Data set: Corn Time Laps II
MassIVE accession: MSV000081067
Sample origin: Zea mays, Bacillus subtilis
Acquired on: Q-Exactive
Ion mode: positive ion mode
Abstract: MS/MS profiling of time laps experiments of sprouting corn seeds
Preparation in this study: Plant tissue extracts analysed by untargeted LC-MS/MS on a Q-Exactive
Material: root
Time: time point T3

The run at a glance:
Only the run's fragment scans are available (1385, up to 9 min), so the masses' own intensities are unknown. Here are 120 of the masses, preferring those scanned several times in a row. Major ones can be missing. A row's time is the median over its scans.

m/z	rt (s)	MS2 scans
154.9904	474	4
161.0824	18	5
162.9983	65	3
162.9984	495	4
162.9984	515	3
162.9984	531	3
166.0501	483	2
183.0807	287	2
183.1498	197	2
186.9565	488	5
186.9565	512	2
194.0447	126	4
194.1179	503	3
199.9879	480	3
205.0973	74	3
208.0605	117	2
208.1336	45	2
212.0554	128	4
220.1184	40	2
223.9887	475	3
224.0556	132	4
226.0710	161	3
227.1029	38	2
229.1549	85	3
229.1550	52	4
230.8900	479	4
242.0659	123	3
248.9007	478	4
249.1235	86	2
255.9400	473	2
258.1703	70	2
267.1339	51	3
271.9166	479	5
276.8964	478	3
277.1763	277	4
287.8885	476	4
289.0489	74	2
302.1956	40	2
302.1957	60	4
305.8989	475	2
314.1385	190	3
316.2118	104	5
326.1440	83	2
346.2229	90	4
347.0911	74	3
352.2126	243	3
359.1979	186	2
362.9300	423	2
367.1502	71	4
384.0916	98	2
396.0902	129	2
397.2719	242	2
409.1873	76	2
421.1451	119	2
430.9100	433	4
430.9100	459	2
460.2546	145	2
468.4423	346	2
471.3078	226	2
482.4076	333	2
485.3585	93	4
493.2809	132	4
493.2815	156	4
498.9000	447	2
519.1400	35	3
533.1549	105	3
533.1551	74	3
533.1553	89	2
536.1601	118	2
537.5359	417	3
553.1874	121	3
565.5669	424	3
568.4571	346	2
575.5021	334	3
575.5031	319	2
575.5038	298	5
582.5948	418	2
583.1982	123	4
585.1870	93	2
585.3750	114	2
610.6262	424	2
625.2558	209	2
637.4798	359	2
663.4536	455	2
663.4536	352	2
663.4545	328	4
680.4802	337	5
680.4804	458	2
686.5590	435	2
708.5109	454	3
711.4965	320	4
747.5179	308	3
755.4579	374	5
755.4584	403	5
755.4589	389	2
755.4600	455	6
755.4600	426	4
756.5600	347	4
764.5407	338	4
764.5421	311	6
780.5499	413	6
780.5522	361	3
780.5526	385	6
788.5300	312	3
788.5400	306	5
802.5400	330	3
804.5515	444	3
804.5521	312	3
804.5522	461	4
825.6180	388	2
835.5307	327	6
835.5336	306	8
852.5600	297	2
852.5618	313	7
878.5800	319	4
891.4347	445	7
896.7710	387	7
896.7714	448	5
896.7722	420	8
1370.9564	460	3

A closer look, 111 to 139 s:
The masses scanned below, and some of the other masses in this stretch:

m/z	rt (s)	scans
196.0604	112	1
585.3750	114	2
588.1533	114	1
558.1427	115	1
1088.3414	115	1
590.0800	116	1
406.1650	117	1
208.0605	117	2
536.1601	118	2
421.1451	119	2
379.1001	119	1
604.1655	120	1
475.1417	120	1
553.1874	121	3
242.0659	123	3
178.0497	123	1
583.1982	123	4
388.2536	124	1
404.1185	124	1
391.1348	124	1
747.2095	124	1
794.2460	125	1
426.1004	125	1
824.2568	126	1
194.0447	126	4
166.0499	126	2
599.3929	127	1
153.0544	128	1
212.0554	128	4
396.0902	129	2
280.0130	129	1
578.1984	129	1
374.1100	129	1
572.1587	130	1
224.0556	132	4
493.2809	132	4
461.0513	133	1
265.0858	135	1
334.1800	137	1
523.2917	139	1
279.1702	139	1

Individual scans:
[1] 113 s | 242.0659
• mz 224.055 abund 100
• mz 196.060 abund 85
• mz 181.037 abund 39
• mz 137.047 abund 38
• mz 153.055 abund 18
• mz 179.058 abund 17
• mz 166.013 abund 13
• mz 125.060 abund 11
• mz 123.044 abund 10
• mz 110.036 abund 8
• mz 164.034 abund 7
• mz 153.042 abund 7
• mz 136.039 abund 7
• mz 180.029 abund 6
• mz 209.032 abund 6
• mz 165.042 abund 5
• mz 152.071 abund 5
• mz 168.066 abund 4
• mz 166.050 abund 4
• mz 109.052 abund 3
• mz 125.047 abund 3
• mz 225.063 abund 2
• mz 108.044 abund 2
The ion is C10H12NO6+.
Peak formulas, by exact mass: 123.044 C7H7O2+; 125.060 C7H9O2+; 136.039 C7H6NO2+; 137.047 C7H7NO2+•; 152.071 C8H10NO2+ loss of C2H2O4; 153.055 C8H9O3+ loss of C2H3NO3; 164.034 C8H6NO3+ loss of C2H6O3; 166.013 C7H4NO4+ loss of C3H8O2; 168.066 C8H10NO3+ loss of C2H2O3; 179.058 C9H9NO3+•; 180.029 C8H6NO4+ loss of C2H6O2; 181.037 C8H7NO4+•; 196.060 C9H10NO4+ loss of CH2O2; 224.055 C10H10NO5+ loss of H2O

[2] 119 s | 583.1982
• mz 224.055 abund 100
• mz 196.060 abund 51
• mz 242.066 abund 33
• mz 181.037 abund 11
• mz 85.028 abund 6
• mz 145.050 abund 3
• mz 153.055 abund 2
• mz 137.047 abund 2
Ion C22H35N2O16+, likely [M+NH4]+ of C22H31NO16; structure open.
Peak formulas, by exact mass: 85.028 C4H5O2+; 181.037 C8H7NO4+•; 196.060 C9H10NO4+; 224.055 C10H10NO5+; 242.066 C10H12NO6+

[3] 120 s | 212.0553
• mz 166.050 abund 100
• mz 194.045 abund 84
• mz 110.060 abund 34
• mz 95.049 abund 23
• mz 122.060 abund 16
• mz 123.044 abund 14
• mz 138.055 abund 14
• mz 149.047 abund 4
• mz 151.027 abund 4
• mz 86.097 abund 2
The ion is C9H10NO5+. Likely class: Benzoxazines.
Peak formulas, by exact mass: 95.049 C6H7O+; 110.060 C6H8NO+; 122.060 C7H8NO+ loss of C2H2O4; 123.044 C7H7O2+ loss of C2H3NO3; 138.055 C7H8NO2+ loss of C2H2O3; 166.050 C8H8NO3+ loss of CH2O2; 194.045 C9H8NO4+ loss of H2O

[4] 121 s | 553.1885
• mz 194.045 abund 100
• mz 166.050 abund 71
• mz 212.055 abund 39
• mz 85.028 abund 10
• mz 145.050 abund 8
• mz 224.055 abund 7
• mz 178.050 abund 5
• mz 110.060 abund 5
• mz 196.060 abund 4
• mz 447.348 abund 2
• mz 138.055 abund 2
[M+NH4]+ of C21H29NO15; a weak lead is DIBOA dihexose, COc1ccc2c(c1)OC(OC1OC(CO)C(O)C(OC3OC(CO)C(O)C(O)C3O)C1O)C(=O)N2O or something close to it. Likely class: Benzoxazines.
Ranked candidates for C21H29NO15 [M+NH4]+: DIBOA dihexose, COc1ccc2c(c1)OC(OC1OC(CO)C(O)C(OC3OC(CO)C(O)C(O)C3O)C1O)C(=O)N2O 0.26; COc1ccc2c(c1)OC(OC1OC(CO)C(O)C(O)C1O)C(=O)N2OC1OC(CO)C(O)C(O)C1O 0.13; COc1ccc2c(c1)OC(OC1OC(COC3OC(CO)C(O)C(O)C3O)C(O)C(O)C1O)C(=O)N2O (in silico) 0.05; COc1ccc2c(c1)OC(OC1OC(CO)C(OC3OC(CO)C(O)C(O)C3O)C(O)C1O)C(=O)N2O (in silico) 0.03; DIMBOA + O-Hex-Hex, COc1ccc2c(c1)OC(OC1OC(CO)C(O)C(O)C1OC1OC(CO)C(O)C(O)C1O)C(=O)N2O (in silico) 0.03; something else 0.50
Peak formulas, by exact mass: 85.028 C4H5O2+; 110.060 C6H8NO+; 145.050 C6H9O4+; 166.050 C8H8NO3+; 178.050 C9H8NO3+; 194.045 C9H8NO4+; 196.060 C9H10NO4+; 212.055 C9H10NO5+; 224.055 C10H10NO5+

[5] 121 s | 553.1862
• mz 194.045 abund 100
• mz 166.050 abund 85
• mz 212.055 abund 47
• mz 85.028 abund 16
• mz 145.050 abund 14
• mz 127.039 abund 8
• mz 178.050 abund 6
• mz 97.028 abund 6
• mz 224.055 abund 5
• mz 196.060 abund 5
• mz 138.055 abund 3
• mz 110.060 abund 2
[M+NH4]+ of C21H29NO15; a weak lead is DIBOA dihexose, COc1ccc2c(c1)OC(OC1OC(CO)C(O)C(OC3OC(CO)C(O)C(O)C3O)C1O)C(=O)N2O or something close to it. Likely class: Benzoxazines.
Ranked candidates for C21H29NO15 [M+NH4]+: DIBOA dihexose, COc1ccc2c(c1)OC(OC1OC(CO)C(O)C(OC3OC(CO)C(O)C(O)C3O)C1O)C(=O)N2O 0.26; COc1ccc2c(c1)OC(OC1OC(CO)C(O)C(O)C1O)C(=O)N2OC1OC(CO)C(O)C(O)C1O 0.13; COc1ccc2c(c1)OC(OC1OC(COC3OC(CO)C(O)C(O)C3O)C(O)C(O)C1O)C(=O)N2O (in silico) 0.05; COc1ccc2c(c1)OC(OC1OC(CO)C(OC3OC(CO)C(O)C(O)C3O)C(O)C1O)C(=O)N2O (in silico) 0.03; DIMBOA + O-Hex-Hex, COc1ccc2c(c1)OC(OC1OC(CO)C(O)C(O)C1OC1OC(CO)C(O)C(O)C1O)C(=O)N2O (in silico) 0.03; something else 0.50
Peak formulas, by exact mass: 85.028 C4H5O2+; 97.028 C5H5O2+; 127.039 C6H7O3+; 145.050 C6H9O4+; 166.050 C8H8NO3+; 178.050 C9H8NO3+; 194.045 C9H8NO4+; 196.060 C9H10NO4+; 212.055 C9H10NO5+; 224.055 C10H10NO5+

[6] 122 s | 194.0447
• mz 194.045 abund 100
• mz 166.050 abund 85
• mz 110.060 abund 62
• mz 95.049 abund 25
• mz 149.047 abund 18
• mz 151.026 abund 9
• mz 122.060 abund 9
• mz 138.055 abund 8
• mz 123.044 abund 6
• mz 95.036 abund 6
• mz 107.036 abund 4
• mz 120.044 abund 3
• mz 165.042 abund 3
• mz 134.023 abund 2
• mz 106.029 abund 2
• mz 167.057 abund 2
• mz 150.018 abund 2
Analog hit: Coixol | COc1ccc2[nH]c(=O)oc2c1 | [M+H]+ | delta +27.9949 | +CO. (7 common, 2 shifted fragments) Ion C9H8NO4+, neutral C9H7NO4. The link is tentative.
Peak formulas, by exact mass: 95.049 C6H7O+ loss of C3HNO3; 106.029 C6H4NO+ loss of C3H4O3; 110.060 C6H8NO+ loss of C3O3; 122.060 C7H8NO+ loss of C2O3; 123.044 C7H7O2+ loss of C2HNO2; 134.023 C7H4NO2+ loss of C2H4O2; 138.055 C7H8NO2+ loss of C2O2; 151.026 C7H5NO3+•; 166.050 C8H8NO3+ loss of CO; 194.045 precursor

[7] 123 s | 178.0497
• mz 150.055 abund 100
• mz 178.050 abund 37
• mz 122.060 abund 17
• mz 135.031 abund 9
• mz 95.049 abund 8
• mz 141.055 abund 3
The ion is C9H8NO3+.
Peak formulas, by exact mass: 95.049 C6H7O+ loss of C3HNO2; 122.060 C7H8NO+ loss of C2O2; 150.055 C8H8NO2+ loss of CO; 178.050 precursor

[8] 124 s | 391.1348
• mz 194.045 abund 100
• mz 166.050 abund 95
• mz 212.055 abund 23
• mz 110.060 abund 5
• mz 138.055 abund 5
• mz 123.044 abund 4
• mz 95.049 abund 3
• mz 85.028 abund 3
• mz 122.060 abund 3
[M+NH4]+ of C15H19NO10: DIMBOA + O-Hex, COc1ccc2c(c1)OC(OC1OC(CO)C(O)C(O)C1O)C(=O)N2O, or an isomer much like it. Likely class: Organooxygen compounds.
Peak formulas, by exact mass: 110.060 C6H8NO+; 123.044 C7H7O2+; 138.055 C7H8NO2+; 166.050 C8H8NO3+; 194.045 C9H8NO4+; 212.055 C9H10NO5+

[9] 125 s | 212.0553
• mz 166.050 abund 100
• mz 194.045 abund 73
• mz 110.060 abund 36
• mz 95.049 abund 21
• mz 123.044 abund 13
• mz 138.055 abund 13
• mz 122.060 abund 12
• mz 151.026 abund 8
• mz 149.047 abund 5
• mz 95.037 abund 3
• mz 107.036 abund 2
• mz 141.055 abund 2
The ion is C9H10NO5+. Likely class: Benzoxazines.
Peak formulas, by exact mass: 95.049 C6H7O+; 110.060 C6H8NO+; 122.060 C7H8NO+ loss of C2H2O4; 123.044 C7H7O2+ loss of C2H3NO3; 138.055 C7H8NO2+ loss of C2H2O3; 166.050 C8H8NO3+ loss of CH2O2; 194.045 C9H8NO4+ loss of H2O

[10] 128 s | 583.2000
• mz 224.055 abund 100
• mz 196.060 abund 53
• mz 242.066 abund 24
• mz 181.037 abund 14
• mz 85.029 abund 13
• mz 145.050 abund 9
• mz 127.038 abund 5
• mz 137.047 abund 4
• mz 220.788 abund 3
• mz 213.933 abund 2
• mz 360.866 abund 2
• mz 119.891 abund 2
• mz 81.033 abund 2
Ion C22H35N2O16+, likely [M+NH4]+ of C22H31NO16; structure open.
Peak formulas, by exact mass: 85.029 C4H5O2+; 127.038 C6H7O3+; 145.050 C6H9O4+; 181.037 C8H7NO4+•; 196.060 C9H10NO4+; 224.055 C10H10NO5+; 242.066 C10H12NO6+

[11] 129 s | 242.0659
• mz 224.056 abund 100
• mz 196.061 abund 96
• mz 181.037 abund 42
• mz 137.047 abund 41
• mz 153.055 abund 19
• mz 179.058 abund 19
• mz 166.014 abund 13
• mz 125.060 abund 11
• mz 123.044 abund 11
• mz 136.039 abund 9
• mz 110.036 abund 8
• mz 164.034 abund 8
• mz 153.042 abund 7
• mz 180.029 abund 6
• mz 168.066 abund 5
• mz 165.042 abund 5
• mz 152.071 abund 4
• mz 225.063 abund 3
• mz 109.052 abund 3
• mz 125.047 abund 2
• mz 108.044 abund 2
The ion is C10H12NO6+.
Peak formulas, by exact mass: 123.044 C7H7O2+; 125.060 C7H9O2+; 136.039 C7H6NO2+; 137.047 C7H7NO2+•; 152.071 C8H10NO2+ loss of C2H2O4; 153.055 C8H9O3+ loss of C2H3NO3; 164.034 C8H6NO3+ loss of C2H6O3; 166.014 C7H4NO4+ loss of C3H8O2; 168.066 C8H10NO3+ loss of C2H2O3; 179.058 C9H9NO3+•; 180.029 C8H6NO4+ loss of C2H6O2; 181.037 C8H7NO4+•; 196.061 C9H10NO4+ loss of CH2O2; 224.056 C10H10NO5+ loss of H2O

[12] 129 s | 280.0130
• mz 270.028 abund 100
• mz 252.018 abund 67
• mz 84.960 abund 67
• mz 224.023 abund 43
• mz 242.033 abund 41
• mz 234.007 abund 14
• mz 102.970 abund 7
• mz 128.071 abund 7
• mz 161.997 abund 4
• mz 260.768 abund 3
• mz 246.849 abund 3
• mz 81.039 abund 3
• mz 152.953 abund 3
Likely calcium adduct ion: CaC10H10NO6+.

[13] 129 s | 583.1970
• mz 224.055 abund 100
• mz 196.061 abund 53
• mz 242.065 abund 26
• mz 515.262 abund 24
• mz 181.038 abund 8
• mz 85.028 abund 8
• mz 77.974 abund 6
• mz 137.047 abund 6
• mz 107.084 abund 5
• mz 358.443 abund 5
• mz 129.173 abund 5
Ion C22H35N2O16+, likely [M+NH4]+ of C22H31NO16; structure open.
Peak formulas, by exact mass: 85.028 C4H5O2+; 196.061 C9H10NO4+; 224.055 C10H10NO5+; 242.065 C10H12NO6+

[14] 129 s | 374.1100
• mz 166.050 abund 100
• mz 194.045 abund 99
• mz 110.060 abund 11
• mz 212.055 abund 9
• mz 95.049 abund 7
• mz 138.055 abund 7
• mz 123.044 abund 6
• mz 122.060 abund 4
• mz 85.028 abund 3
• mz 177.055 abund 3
[M+H]+ of C15H19NO10. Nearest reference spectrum DIMBOA + O-Hex, COc1ccc2c(c1)OC(OC1OC(CO)C(O)C(O)C1O)C(=O)N2O; the fit is partial, so an isomer is as likely. Class: Organic oxygen compounds > Organooxygen compounds.
Peak formulas, by exact mass: 85.028 C4H5O2+; 95.049 C6H7O+; 110.060 C6H8NO+; 122.060 C7H8NO+; 138.055 C7H8NO2+; 166.050 C8H8NO3+; 194.045 C9H8NO4+; 212.055 C9H10NO5+

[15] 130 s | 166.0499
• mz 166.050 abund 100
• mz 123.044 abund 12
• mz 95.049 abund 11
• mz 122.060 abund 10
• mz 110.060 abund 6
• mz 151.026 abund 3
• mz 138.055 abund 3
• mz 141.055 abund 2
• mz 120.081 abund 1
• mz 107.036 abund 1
Formula C8H7NO3, ion [M+H]+. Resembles Coixol (COc1ccc2[nH]c(=O)oc2c1) but not peak for peak; possibly an isomer. Class: Organoheterocyclic compounds > Benzoxazoles.
Peak formulas, by exact mass: 95.049 C6H7O+ loss of C2HNO2; 110.060 C6H8NO+ loss of C2O2; 122.060 C7H8NO+ loss of CO2; 123.044 C7H7O2+ loss of HNCO; 138.055 C7H8NO2+ loss of CO; 151.026 C7H5NO3+•; 166.050 precursor

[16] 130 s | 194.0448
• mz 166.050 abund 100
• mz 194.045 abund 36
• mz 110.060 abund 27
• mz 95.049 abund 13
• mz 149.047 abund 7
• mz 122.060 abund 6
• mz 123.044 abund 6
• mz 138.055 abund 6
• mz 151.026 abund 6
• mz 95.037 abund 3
The ion is C9H8NO4+.
Peak formulas, by exact mass: 95.049 C6H7O+ loss of C3HNO3; 110.060 C6H8NO+ loss of C3O3; 122.060 C7H8NO+ loss of C2O3; 123.044 C7H7O2+ loss of C2HNO2; 138.055 C7H8NO2+ loss of C2O2; 166.050 C8H8NO3+ loss of CO; 194.045 precursor

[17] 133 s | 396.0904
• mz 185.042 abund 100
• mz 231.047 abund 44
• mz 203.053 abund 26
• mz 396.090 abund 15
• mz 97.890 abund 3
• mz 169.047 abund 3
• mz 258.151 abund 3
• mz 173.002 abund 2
Appears at about the same time as scan 8, and together they fit one molecule, C15H19NO10, as [M+NH4]+ there and [M+Na]+ here. Likely DIMBOA + O-Hex, COc1ccc2c(c1)OC(OC1OC(CO)C(O)C(O)C1O)C(=O)N2O or a close isomer (C15H19NO10, [M+Na]+).
Peak formulas, by exact mass: 185.042 C6H10NaO5+; 203.053 C6H12NaO6+; 231.047 C7H12NaO7+; 396.090 precursor

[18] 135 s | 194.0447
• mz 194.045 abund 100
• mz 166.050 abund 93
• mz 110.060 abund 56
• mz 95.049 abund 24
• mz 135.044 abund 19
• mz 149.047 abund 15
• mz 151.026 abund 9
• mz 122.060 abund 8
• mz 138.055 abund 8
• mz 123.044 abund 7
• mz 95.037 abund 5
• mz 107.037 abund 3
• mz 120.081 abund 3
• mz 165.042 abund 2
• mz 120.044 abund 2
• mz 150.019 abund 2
The ion is C9H8NO4+.
Peak formulas, by exact mass: 95.049 C6H7O+ loss of C3HNO3; 110.060 C6H8NO+ loss of C3O3; 122.060 C7H8NO+ loss of C2O3; 123.044 C7H7O2+ loss of C2HNO2; 135.044 C8H7O2+ loss of CHNO2; 138.055 C7H8NO2+ loss of C2O2; 149.047 C8H7NO2+•; 166.050 C8H8NO3+ loss of CO; 194.045 precursor

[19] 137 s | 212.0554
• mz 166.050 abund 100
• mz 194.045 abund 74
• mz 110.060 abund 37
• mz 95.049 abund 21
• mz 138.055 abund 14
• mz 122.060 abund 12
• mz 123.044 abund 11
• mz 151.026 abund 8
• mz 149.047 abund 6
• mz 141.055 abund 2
Likely DIMBOA, COc1ccc2c(c1)OC(O)C(=O)N2O (C9H9NO5, [M+H]+). Likely class: Benzoxazines.
Ranked candidates for C9H9NO5 [M+H]+: DIMBOA, COc1ccc2c(c1)OC(O)C(=O)N2O 0.80; something else 0.20
Peak formulas, by exact mass: 95.049 C6H7O+; 110.060 C6H8NO+; 122.060 C7H8NO+ loss of C2H2O4; 123.044 C7H7O2+ loss of C2H3NO3; 138.055 C7H8NO2+ loss of C2H2O3; 166.050 C8H8NO3+ loss of CH2O2; 194.045 C9H8NO4+ loss of H2O

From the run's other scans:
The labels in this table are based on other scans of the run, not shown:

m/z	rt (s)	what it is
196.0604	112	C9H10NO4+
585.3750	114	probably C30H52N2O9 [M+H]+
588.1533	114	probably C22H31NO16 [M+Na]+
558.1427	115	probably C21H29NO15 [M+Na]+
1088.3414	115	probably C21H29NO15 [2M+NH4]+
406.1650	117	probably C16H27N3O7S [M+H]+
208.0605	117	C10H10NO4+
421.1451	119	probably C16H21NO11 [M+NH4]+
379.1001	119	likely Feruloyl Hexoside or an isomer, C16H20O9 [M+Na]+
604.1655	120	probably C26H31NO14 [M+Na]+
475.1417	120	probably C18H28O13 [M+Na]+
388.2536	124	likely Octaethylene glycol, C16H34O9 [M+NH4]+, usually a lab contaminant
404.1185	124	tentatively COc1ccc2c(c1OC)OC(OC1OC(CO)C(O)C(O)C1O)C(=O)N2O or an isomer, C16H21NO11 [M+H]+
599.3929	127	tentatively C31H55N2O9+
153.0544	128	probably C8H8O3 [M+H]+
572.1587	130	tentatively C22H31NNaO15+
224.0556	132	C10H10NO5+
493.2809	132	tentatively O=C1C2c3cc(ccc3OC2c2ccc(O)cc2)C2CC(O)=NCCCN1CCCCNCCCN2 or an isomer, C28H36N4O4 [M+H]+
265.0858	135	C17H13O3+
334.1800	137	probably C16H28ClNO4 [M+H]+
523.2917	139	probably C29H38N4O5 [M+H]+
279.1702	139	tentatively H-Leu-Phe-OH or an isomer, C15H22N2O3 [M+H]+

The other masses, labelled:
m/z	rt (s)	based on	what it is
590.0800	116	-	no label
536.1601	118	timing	probably [M+H]+ of the molecule that gives 553.1874 (tentatively DIBOA dihexose or an isomer)
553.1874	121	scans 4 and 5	tentatively DIBOA dihexose or an isomer, C21H29NO15 [M+NH4]+
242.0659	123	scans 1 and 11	C10H12NO6+
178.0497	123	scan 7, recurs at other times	C9H8NO3+ (perhaps background, or a peak's tail)
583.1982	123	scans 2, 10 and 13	probably C22H31NO16 [M+NH4]+
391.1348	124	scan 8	DIMBOA + O-Hex or an isomer, C15H19NO10 [M+NH4]+
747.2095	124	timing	probably [2M+H]+ of the molecule that gives 391.1348 (DIMBOA + O-Hex or an isomer)
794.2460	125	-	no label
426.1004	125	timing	probably [M+Na]+ of the molecule that gives 404.1185 (C16H21NO11)
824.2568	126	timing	probably [2M+NH4]+ of the molecule that gives 404.1185 (C16H21NO11)
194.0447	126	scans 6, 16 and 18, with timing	probably [M+H-H2O]+ of the molecule that gives 212.0554 (likely DIMBOA)
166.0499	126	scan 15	tentatively Coixol or an isomer, C8H7NO3 [M+H]+
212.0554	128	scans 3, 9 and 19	likely DIMBOA, C9H9NO5 [M+H]+
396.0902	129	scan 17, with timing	probably [M+Na]+ of the molecule that gives 391.1348 (DIMBOA + O-Hex or an isomer)
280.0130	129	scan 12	probably a calcium adduct ion
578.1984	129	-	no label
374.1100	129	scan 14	tentatively DIMBOA + O-Hex or an isomer, C15H19NO10 [M+H]+
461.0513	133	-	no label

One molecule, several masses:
- At 121 s, 2 masses probably come from one molecule, tentatively DIBOA dihexose or an isomer (C21H29NO15): 553.1874 [M+NH4]+ and 536.1601 [M+H]+.
- At 124 s, 3 masses probably come from one molecule, tentatively COc1ccc2c(c1OC)OC(OC1OC(CO)C(O)C(O)C1O)C(=O)N2O or an isomer (C16H21NO11): 404.1185 [M+H]+, 426.1004 [M+Na]+ and 824.2568 [2M+NH4]+.
- At 124 s, 3 masses probably come from one molecule, DIMBOA + O-Hex or an isomer (C15H19NO10): 391.1348 [M+NH4]+, 396.0902 [M+Na]+ and 747.2095 [2M+H]+.
- At 128 s, 2 masses probably come from one molecule, likely DIMBOA (C9H9NO5): 212.0554 [M+H]+ and 194.0447 [M+H-H2O]+.